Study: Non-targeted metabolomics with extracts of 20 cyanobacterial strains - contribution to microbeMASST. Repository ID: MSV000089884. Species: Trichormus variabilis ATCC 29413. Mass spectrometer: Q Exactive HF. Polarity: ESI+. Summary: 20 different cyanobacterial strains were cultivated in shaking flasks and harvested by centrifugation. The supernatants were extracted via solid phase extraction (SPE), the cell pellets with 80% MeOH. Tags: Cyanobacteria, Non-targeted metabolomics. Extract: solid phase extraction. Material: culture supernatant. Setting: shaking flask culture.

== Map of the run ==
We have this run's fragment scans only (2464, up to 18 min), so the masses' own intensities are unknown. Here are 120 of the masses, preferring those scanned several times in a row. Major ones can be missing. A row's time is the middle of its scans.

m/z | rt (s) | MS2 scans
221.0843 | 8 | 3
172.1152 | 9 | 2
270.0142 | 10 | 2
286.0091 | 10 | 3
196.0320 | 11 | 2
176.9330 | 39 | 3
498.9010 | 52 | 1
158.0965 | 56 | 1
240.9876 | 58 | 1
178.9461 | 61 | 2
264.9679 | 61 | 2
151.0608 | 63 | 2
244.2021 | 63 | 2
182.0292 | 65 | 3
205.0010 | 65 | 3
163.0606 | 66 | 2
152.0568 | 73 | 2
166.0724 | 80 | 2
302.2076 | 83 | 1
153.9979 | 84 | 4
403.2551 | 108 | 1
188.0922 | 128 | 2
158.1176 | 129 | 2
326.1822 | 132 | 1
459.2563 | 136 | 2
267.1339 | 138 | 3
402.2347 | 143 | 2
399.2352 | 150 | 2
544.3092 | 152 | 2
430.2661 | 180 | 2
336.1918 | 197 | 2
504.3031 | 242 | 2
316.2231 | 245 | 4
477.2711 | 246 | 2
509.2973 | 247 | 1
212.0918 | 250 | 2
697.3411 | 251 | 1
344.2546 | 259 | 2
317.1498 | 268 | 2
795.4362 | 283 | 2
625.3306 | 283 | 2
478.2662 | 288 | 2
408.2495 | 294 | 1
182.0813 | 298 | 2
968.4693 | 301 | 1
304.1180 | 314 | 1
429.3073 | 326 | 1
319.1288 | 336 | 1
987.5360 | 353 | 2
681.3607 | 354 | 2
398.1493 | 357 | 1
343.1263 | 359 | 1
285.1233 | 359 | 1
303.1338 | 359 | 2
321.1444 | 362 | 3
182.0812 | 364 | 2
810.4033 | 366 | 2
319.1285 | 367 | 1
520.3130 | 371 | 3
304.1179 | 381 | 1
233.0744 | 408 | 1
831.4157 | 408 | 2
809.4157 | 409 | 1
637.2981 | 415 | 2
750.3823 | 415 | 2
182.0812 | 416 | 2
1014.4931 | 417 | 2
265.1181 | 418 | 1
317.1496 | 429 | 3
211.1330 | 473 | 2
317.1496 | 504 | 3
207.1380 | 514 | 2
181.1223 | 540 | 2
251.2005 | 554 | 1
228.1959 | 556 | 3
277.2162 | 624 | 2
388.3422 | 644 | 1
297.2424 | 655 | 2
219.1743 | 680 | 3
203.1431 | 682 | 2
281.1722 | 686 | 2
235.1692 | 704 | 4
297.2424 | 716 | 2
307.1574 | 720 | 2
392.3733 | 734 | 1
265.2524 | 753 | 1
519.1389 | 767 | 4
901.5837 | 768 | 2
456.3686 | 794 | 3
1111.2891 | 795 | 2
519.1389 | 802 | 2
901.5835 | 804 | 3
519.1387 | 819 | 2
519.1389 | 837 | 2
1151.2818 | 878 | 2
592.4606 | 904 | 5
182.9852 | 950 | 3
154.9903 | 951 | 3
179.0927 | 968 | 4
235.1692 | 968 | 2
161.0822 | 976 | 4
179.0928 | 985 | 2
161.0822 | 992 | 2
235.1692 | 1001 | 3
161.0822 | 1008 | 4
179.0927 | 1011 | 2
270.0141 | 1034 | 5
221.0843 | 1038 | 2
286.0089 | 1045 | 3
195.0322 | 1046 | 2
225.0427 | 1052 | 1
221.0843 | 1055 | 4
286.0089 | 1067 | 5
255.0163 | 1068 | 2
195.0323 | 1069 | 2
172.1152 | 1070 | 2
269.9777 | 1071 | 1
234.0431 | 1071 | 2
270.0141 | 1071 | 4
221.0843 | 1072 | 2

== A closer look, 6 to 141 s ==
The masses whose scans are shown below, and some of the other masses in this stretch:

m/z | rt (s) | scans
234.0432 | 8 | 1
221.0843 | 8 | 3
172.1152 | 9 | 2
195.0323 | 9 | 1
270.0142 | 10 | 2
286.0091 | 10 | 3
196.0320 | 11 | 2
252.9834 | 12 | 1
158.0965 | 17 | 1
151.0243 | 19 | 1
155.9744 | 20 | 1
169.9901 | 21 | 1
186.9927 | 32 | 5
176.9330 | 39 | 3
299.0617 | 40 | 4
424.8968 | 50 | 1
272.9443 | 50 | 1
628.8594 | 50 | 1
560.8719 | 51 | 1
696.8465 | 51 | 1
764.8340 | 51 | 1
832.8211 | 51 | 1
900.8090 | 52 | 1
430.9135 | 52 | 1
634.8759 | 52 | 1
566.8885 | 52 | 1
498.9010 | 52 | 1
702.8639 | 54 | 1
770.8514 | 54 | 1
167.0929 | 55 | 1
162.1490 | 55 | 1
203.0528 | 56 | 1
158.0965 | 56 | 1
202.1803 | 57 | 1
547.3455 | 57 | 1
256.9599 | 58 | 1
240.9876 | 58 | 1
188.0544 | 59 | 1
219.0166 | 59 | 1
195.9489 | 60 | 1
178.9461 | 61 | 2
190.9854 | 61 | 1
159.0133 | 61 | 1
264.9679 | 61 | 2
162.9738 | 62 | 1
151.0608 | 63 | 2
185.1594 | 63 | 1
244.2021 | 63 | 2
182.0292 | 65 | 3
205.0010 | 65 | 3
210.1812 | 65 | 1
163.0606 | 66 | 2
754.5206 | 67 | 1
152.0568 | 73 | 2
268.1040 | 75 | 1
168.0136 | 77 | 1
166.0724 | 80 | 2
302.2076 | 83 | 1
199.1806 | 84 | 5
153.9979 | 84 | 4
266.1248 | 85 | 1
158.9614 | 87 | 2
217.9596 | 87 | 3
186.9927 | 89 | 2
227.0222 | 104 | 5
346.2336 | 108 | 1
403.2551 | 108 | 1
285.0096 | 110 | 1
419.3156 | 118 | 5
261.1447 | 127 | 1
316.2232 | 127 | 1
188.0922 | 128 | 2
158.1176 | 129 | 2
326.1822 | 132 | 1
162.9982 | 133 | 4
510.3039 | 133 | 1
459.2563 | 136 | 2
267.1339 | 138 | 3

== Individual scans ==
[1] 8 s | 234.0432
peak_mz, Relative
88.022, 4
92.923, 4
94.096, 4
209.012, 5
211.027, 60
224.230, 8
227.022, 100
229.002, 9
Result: Reads as calcium adduct ion (CaC10H12NO3+).

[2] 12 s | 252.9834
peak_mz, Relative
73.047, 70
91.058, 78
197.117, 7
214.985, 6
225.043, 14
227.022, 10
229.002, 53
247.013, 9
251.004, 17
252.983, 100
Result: Likely metal adduct ion.

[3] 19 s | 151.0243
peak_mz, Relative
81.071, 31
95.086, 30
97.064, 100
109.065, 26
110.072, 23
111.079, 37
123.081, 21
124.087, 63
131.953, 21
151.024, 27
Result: No annotation.

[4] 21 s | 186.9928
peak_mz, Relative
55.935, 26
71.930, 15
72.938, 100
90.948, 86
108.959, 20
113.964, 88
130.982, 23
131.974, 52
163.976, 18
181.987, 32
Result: Likely inorganic or metal-containing ion.

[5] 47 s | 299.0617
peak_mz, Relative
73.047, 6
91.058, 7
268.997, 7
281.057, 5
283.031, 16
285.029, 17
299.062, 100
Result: Likely metal adduct ion.

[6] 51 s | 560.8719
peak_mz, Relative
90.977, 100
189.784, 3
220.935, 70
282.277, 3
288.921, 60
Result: Likely inorganic or metal-containing ion.

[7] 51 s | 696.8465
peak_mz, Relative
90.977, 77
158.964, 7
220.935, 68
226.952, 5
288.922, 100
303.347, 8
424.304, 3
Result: Likely inorganic or metal-containing ion.

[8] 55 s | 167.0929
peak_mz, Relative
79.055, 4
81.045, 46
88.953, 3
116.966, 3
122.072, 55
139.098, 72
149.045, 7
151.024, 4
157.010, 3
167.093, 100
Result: [M+H]+ of C7H10N4O; best candidate, uncertain: 4-amino-5-formamidomethyl-2-methylpyrimidine, Cc1ncc(CNC=O)c(N)n1.
Assigned peaks: 81.045 C4H5N2+; 122.072 C6H8N3+; 139.098 C6H11N4+; 167.093 precursor
Candidates for C7H10N4O [M+H]+, with the chance of each: 4-amino-5-formamidomethyl-2-methylpyrimidine, Cc1ncc(CNC=O)c(N)n1 0.64; none of these 0.36

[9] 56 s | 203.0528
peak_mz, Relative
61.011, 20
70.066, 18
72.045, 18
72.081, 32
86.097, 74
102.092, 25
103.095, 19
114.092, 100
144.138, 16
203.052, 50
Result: By mass alone: 72.045 C3H6NO+.

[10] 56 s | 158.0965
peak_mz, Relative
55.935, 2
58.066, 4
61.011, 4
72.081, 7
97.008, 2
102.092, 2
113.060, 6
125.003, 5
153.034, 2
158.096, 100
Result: Best ion formula, uncertain: C11H12N+. This scan alone may not settle the call.

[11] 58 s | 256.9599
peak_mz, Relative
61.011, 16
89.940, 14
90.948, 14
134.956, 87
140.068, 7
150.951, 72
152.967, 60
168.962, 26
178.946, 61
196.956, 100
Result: Likely inorganic or metal-containing ion.

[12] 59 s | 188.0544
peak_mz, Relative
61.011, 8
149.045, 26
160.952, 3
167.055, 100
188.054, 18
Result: Likely siloxane background ion.

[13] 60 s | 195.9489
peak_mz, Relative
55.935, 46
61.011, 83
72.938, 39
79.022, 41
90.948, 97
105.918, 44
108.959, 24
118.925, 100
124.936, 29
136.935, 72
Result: Likely inorganic or metal-containing ion.

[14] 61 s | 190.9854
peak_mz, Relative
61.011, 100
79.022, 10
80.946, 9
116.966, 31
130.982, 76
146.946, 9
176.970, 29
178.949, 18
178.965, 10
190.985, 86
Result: Likely inorganic or metal-containing ion.

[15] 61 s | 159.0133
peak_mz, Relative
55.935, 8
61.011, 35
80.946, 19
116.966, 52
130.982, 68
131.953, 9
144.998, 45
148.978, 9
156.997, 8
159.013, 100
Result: Likely inorganic or metal-containing ion.

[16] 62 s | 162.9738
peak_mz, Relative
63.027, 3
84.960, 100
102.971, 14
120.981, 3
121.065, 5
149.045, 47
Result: Likely inorganic or metal-containing ion.

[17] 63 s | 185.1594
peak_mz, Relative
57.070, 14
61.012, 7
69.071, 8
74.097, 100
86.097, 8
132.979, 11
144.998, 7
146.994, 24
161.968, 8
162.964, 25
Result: Unknown.

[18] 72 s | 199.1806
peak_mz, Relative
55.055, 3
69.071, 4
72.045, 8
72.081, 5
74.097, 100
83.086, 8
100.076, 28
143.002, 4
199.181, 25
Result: Likely formula C11H22N2O ([M+H]+, ion C11H23N2O+). Class: Organic carbonic acids and derivatives.
Assigned peaks: 72.045 C3H6NO+; 72.081 C4H10N+; 74.097 C4H12N+; 83.086 C6H11+; 100.076 C5H10NO+; 199.181 precursor
Candidates for C11H22N2O [M+H]+, with the chance of each: 3-cyclohexyl-1,1-diethylurea, CCN(CC)C(=O)NC1CCCCC1 0.20; none of these 0.80

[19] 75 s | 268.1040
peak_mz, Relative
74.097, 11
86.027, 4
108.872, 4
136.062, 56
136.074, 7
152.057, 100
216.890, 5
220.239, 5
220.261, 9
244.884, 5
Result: Ion formula C10H14N5O4+; adduct and structure open.
Assigned peaks: 136.062 C5H6N5+; 152.057 C5H6N5O+
Candidates for C10H13N5O4 [M+H]+, with the chance of each: Nc1nc(=O)c2ncn(C3OC(CO)CC3O)c2[nH]1 0.10; 2'-Deoxyguanosine, N=c1nc(O)c2ncn(C3CC(O)C(CO)O3)c2[nH]1 0.04; none of these 0.86

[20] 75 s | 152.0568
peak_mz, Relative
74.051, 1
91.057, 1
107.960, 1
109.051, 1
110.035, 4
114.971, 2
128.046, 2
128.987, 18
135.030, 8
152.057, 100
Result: Ion formula C5H6N5O+; adduct and structure open.

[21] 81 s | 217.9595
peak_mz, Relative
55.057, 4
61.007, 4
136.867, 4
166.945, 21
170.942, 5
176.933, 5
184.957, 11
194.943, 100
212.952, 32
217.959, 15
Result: Likely inorganic or metal-containing ion.

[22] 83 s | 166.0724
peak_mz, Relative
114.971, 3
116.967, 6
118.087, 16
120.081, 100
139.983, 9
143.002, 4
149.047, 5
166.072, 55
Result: Ion formula C6H8N5O+; adduct and structure open. This scan alone may not settle the call. Some main peaks are unassigned, so the spectrum may be mixed.

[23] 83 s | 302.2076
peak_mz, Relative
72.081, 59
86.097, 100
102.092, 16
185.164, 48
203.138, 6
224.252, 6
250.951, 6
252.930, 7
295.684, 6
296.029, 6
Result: Tentatively Ile-Val-Ala, CCC(C)C(N)C(=O)NC(C(=O)NC(C)C(=O)O)C(C)C or a related isomer (C14H27N3O4, [M+H]+).
Assigned peaks: 72.081 C4H10N+; 86.097 C5H12N+; 102.092 C5H12NO+; 185.164 C10H21N2O+
Candidates for C14H27N3O4 [M+H]+, with the chance of each: Ile-Val-Ala, CCC(C)C(N)C(=O)NC(C(=O)NC(C)C(=O)O)C(C)C 0.24; Val-Ile-Ala, CCC(C)C(NC(=O)C(N)C(C)C)C(=O)NC(C)C(=O)O 0.04; Leu-Val-Ala, CC(C)CC(N)C(=O)NC(C(=O)NC(C)C(=O)O)C(C)C 0.03; none of these 0.69

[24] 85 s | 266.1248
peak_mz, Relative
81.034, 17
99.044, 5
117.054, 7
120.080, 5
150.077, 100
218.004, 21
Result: Likely formula C11H15N5O3 ([M+H]+, ion C11H16N5O3+).
Assigned peaks: 81.034 C5H5O+; 99.044 C5H7O2+; 117.054 C5H9O3+; 120.080 C8H10N+; 150.077 C6H8N5+
Candidates for C11H15N5O3 [M+H]+, with the chance of each: N6-Methyl-deoxyadenosine, CNc1ncnc2c1ncn2C1CC(O)C(CO)O1 0.22; none of these 0.78

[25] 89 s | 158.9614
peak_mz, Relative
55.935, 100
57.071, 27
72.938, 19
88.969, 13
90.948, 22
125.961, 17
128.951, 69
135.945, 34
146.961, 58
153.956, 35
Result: Likely salt cluster ion.

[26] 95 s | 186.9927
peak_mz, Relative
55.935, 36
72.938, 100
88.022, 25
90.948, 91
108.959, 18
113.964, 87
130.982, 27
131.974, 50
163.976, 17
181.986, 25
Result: Likely inorganic or metal-containing ion.

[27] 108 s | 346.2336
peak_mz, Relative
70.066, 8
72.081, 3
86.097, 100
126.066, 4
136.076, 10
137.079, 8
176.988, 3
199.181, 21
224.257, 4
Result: Likely formula C16H31N3O5 ([M+H]+, ion C16H32N3O5+).
Assigned peaks: 70.066 C4H8N+; 86.097 C5H12N+; 136.076 C8H10NO+; 199.181 C11H23N2O+

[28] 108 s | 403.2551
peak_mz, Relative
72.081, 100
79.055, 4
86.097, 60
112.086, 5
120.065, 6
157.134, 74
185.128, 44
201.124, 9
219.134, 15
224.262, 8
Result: Likely formula C18H34N4O6 ([M+H]+, ion C18H35N4O6+). Class: Polypeptides.
Assigned peaks: 72.081 C4H10N+; 79.055 C6H7+; 86.097 C5H12N+; 120.065 C4H10NO3+; 157.134 C8H17N2O+; 185.128 C9H17N2O2+; 201.124 C9H17N2O3+; 219.134 C9H19N2O4+

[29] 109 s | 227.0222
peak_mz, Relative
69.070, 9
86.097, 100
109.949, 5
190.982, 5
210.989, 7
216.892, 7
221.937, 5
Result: By mass alone: 69.070 C5H9+.

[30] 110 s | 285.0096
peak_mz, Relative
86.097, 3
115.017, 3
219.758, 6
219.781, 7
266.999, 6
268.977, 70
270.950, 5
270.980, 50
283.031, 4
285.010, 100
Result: Likely inorganic or metal-containing ion.

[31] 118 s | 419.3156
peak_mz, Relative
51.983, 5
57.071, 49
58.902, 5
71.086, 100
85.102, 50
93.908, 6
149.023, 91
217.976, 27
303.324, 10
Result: Ion C26H43O4+; neutral C26H42O4, RDBE 6; structure open.
Assigned peaks: 57.071 C4H9+; 71.086 C5H11+; 85.102 C6H13+; 149.023 C8H5O3+

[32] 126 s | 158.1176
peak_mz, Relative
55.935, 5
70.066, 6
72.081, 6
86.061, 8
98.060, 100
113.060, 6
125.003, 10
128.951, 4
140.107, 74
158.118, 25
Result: Likely formula C8H15NO2 ([M+H]+, ion C8H16NO2+). Class: Pyrrolidines.
Assigned peaks: 70.066 C4H8N+; 72.081 C4H10N+; 86.061 C4H8NO+; 98.060 C5H8NO+; 113.060 C6H9O2+; 140.107 C8H14NO+; 158.118 precursor
Candidates for C8H15NO2 [M+H]+, with the chance of each: 1-(4-hydroxybutyl)pyrrolidin-2-one, O=C1CCCN1CCCCO 0.43; none of these 0.57

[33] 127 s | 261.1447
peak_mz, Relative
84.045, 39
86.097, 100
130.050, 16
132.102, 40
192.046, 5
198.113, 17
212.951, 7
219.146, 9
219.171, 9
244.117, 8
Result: Putatively gamma-Glutamylleucine (C11H20N2O5, [M+H]+): CC(C)CC(NC(=O)CCC(N)C(=O)O)C(=O)O No standard was run, so an isomer is possible. (Organic acids and derivatives / Carboxylic acids and derivatives).
Assigned peaks: 84.045 C4H6NO+; 86.097 C5H12N+; 130.050 C5H8NO3+; 132.102 C6H14NO2+; 198.113 C10H16NO3+

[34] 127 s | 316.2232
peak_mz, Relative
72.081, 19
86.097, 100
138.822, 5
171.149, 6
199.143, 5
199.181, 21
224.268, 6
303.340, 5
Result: Likely formula C15H29N3O4 ([M+H]+, ion C15H30N3O4+).
Assigned peaks: 72.081 C4H10N+; 86.097 C5H12N+; 171.149 C9H19N2O+; 199.181 C11H23N2O+

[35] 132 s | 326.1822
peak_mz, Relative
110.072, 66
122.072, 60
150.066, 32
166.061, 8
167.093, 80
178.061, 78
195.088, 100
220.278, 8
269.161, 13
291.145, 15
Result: Likely formula C14H23N5O4 ([M+H]+, ion C14H24N5O4+). Class: Polypeptides.
Assigned peaks: 110.072 C5H8N3+; 122.072 C6H8N3+; 150.066 C7H8N3O+; 166.061 C7H8N3O2+; 167.093 C7H11N4O+; 178.061 C8H8N3O2+; 195.088 C8H11N4O2+; 269.161 C12H21N4O3+; 291.145 C14H19N4O3+

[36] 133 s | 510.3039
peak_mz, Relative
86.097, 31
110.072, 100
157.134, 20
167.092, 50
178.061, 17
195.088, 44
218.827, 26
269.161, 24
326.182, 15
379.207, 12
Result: Likely formula C23H39N7O6 ([M+H]+, ion C23H40N7O6+). Class: Polypeptides.
Assigned peaks: 86.097 C5H12N+; 110.072 C5H8N3+; 157.134 C8H17N2O+; 178.061 C8H8N3O2+; 269.161 C12H21N4O3+

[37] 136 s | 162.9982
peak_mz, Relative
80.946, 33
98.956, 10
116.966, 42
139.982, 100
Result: Likely inorganic or metal-containing ion.

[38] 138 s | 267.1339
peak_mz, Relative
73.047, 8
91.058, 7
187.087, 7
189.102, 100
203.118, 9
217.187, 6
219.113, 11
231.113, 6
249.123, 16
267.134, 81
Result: Likely formula C13H18N2O4 ([M+H]+, ion C13H19N2O4+). Class: Benzimidazoles.
Assigned peaks: 187.087 C11H11N2O+; 189.102 C11H13N2O+; 203.118 C12H15N2O+; 219.113 C12H15N2O2+; 231.113 C13H15N2O2+; 249.123 C13H17N2O3+; 267.134 precursor
Candidates for C13H18N2O4 [M+H]+, with the chance of each: Cc1cc2nc(C(O)C(O)C(O)CO)[nH]c2cc1C (in silico) 0.20; none of these 0.80

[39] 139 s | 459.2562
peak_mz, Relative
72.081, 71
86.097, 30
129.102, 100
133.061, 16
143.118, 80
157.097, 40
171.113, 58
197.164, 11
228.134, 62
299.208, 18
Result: Likely formula C19H34N6O7 ([M+H]+, ion C19H35N6O7+). Class: Polypeptides.
Assigned peaks: 72.081 C4H10N+; 86.097 C5H12N+; 129.102 C6H13N2O+; 133.061 C4H9N2O3+; 143.118 C7H15N2O+; 157.097 C7H13N2O2+; 171.113 C8H15N2O2+; 197.164 C11H21N2O+; 228.134 C10H18N3O3+; 299.208 C14H27N4O3+
Candidates for C19H34N6O7 [M+H]+, with the chance of each: CC(C)CC(NC(=O)CN)C(=O)NCC(=O)NC(C(=O)NCC(=O)NCC(=O)O)C(C)C (in silico) 0.12; none of these 0.88

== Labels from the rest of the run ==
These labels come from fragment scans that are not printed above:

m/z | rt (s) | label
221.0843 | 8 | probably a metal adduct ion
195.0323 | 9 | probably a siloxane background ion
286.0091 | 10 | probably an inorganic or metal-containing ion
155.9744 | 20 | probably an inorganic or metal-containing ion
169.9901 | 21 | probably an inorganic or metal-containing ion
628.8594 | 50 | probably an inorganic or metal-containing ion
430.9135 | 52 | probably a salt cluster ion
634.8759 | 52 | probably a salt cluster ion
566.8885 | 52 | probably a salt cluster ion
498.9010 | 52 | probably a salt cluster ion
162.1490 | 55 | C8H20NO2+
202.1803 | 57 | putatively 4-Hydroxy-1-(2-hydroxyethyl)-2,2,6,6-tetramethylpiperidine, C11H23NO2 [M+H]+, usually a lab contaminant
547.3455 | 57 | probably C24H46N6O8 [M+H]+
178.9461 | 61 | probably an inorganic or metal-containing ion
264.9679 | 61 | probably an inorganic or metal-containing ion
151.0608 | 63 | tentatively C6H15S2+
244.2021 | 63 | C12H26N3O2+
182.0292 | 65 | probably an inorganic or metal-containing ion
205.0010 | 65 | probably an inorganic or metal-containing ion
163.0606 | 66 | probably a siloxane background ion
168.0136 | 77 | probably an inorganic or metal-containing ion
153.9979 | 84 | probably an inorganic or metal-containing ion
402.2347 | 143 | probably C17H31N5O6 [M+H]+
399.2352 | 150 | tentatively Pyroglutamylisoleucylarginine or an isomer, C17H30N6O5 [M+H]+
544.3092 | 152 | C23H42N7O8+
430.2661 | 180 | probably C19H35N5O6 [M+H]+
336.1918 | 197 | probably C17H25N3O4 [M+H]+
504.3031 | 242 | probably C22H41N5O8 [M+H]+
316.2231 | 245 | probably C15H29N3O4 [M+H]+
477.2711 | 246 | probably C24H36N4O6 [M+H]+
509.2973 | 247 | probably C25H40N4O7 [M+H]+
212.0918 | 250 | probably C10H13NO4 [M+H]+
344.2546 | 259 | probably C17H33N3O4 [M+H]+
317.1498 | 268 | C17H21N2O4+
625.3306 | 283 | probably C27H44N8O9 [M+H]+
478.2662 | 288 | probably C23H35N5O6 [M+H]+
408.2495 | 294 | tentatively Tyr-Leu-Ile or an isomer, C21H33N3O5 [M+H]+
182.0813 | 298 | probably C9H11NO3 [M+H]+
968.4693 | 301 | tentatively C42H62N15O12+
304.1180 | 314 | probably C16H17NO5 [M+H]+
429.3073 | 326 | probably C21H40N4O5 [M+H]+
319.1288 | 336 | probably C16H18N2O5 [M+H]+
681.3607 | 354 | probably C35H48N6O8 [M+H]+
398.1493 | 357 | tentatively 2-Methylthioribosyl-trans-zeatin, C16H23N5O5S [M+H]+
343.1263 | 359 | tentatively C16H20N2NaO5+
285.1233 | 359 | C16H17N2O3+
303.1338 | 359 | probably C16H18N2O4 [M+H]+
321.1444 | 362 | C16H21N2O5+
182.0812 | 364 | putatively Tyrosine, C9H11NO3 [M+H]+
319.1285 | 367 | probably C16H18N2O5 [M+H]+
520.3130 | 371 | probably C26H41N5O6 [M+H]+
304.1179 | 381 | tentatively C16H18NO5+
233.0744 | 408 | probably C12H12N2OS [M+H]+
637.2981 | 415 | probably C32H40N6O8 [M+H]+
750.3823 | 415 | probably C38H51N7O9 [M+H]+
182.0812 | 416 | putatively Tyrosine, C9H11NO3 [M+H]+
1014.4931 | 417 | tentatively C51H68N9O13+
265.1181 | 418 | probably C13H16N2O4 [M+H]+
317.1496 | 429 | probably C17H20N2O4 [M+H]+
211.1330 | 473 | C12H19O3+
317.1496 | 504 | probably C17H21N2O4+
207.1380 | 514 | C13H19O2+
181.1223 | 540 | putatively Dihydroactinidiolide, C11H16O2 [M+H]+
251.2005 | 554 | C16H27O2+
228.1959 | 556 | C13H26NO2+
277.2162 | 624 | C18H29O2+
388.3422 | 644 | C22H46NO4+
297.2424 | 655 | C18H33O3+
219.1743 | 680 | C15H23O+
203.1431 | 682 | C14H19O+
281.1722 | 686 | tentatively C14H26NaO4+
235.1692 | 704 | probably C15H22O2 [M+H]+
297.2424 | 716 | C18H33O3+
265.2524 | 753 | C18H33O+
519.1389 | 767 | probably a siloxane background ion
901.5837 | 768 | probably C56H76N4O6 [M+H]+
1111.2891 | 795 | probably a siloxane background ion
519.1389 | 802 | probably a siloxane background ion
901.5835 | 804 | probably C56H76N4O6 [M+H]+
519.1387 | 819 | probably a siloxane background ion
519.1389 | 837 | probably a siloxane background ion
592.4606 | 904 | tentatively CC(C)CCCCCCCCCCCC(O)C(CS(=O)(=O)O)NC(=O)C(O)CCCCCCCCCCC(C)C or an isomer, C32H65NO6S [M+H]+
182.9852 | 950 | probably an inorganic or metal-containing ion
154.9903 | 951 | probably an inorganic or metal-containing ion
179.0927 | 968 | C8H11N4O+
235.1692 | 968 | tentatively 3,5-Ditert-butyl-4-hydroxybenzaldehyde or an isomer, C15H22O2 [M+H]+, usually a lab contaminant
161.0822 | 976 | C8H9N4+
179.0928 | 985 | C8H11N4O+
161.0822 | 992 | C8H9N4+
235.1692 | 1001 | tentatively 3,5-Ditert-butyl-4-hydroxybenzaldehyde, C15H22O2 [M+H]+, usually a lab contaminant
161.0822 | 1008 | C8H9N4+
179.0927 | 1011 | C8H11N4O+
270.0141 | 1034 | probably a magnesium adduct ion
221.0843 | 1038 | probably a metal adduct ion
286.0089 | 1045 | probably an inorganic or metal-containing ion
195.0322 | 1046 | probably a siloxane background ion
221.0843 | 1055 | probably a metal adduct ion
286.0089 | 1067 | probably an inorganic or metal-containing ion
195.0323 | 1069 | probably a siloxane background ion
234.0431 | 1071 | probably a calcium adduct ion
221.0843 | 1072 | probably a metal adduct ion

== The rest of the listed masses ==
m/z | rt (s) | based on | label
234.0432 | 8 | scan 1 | probably a calcium adduct ion
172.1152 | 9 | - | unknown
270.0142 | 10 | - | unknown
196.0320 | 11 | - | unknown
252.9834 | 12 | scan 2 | probably a metal adduct ion
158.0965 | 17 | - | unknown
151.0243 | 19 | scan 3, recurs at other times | unknown (perhaps background, or a peak's tail)
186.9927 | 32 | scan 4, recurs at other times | probably an inorganic or metal-containing ion (perhaps background, or a peak's tail)
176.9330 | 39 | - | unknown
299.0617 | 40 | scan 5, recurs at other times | probably a metal adduct ion (perhaps background, or a peak's tail)
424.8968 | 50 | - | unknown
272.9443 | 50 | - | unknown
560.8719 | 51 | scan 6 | probably an inorganic or metal-containing ion
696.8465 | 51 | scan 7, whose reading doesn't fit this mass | unknown
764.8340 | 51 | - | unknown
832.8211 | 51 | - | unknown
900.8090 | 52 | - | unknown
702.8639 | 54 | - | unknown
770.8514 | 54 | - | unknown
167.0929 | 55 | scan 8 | tentatively 4-amino-5-formamidomethyl-2-methylpyrimidine, C7H10N4O [M+H]+
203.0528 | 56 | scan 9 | unknown
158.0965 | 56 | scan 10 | tentatively C11H12N+
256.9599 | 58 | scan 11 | probably an inorganic or metal-containing ion
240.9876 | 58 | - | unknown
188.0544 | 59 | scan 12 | probably a siloxane background ion
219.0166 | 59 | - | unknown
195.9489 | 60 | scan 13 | probably an inorganic or metal-containing ion
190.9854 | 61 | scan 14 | probably an inorganic or metal-containing ion
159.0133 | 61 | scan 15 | probably an inorganic or metal-containing ion
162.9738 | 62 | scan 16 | probably an inorganic or metal-containing ion
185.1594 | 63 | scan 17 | unknown
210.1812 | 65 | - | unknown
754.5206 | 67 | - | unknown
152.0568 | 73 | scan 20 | probably C5H6N5O+
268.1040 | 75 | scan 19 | C10H14N5O4+
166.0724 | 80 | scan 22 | probably C6H8N5O+ (the spectrum may be mixed)
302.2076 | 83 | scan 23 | tentatively Ile-Val-Ala or an isomer, C14H27N3O4 [M+H]+
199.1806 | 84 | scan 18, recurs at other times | probably C11H22N2O [M+H]+ (perhaps background, or a peak's tail)
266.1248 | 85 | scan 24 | probably C11H15N5O3 [M+H]+
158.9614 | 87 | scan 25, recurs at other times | probably a salt cluster ion (perhaps background, or a peak's tail)
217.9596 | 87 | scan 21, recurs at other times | probably an inorganic or metal-containing ion (perhaps background, or a peak's tail)
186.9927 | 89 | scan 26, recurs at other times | probably an inorganic or metal-containing ion (perhaps background, or a peak's tail)
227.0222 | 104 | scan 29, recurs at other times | unknown (perhaps background, or a peak's tail)
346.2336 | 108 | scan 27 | probably C16H31N3O5 [M+H]+
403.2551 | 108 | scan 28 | probably C18H34N4O6 [M+H]+
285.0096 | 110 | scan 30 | probably an inorganic or metal-containing ion
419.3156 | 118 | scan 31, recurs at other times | C26H43O4+ (perhaps background, or a peak's tail)
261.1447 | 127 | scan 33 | putatively gamma-Glutamylleucine or an isomer, C11H20N2O5 [M+H]+
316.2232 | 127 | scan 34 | probably C15H29N3O4 [M+H]+
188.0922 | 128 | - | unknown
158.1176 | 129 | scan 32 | probably C8H15NO2 [M+H]+
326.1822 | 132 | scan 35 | probably C14H23N5O4 [M+H]+
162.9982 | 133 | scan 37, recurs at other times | probably an inorganic or metal-containing ion (perhaps background, or a peak's tail)
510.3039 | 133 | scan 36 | probably C23H39N7O6 [M+H]+
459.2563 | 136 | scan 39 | probably C19H34N6O7 [M+H]+
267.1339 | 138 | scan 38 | probably C13H18N2O4 [M+H]+
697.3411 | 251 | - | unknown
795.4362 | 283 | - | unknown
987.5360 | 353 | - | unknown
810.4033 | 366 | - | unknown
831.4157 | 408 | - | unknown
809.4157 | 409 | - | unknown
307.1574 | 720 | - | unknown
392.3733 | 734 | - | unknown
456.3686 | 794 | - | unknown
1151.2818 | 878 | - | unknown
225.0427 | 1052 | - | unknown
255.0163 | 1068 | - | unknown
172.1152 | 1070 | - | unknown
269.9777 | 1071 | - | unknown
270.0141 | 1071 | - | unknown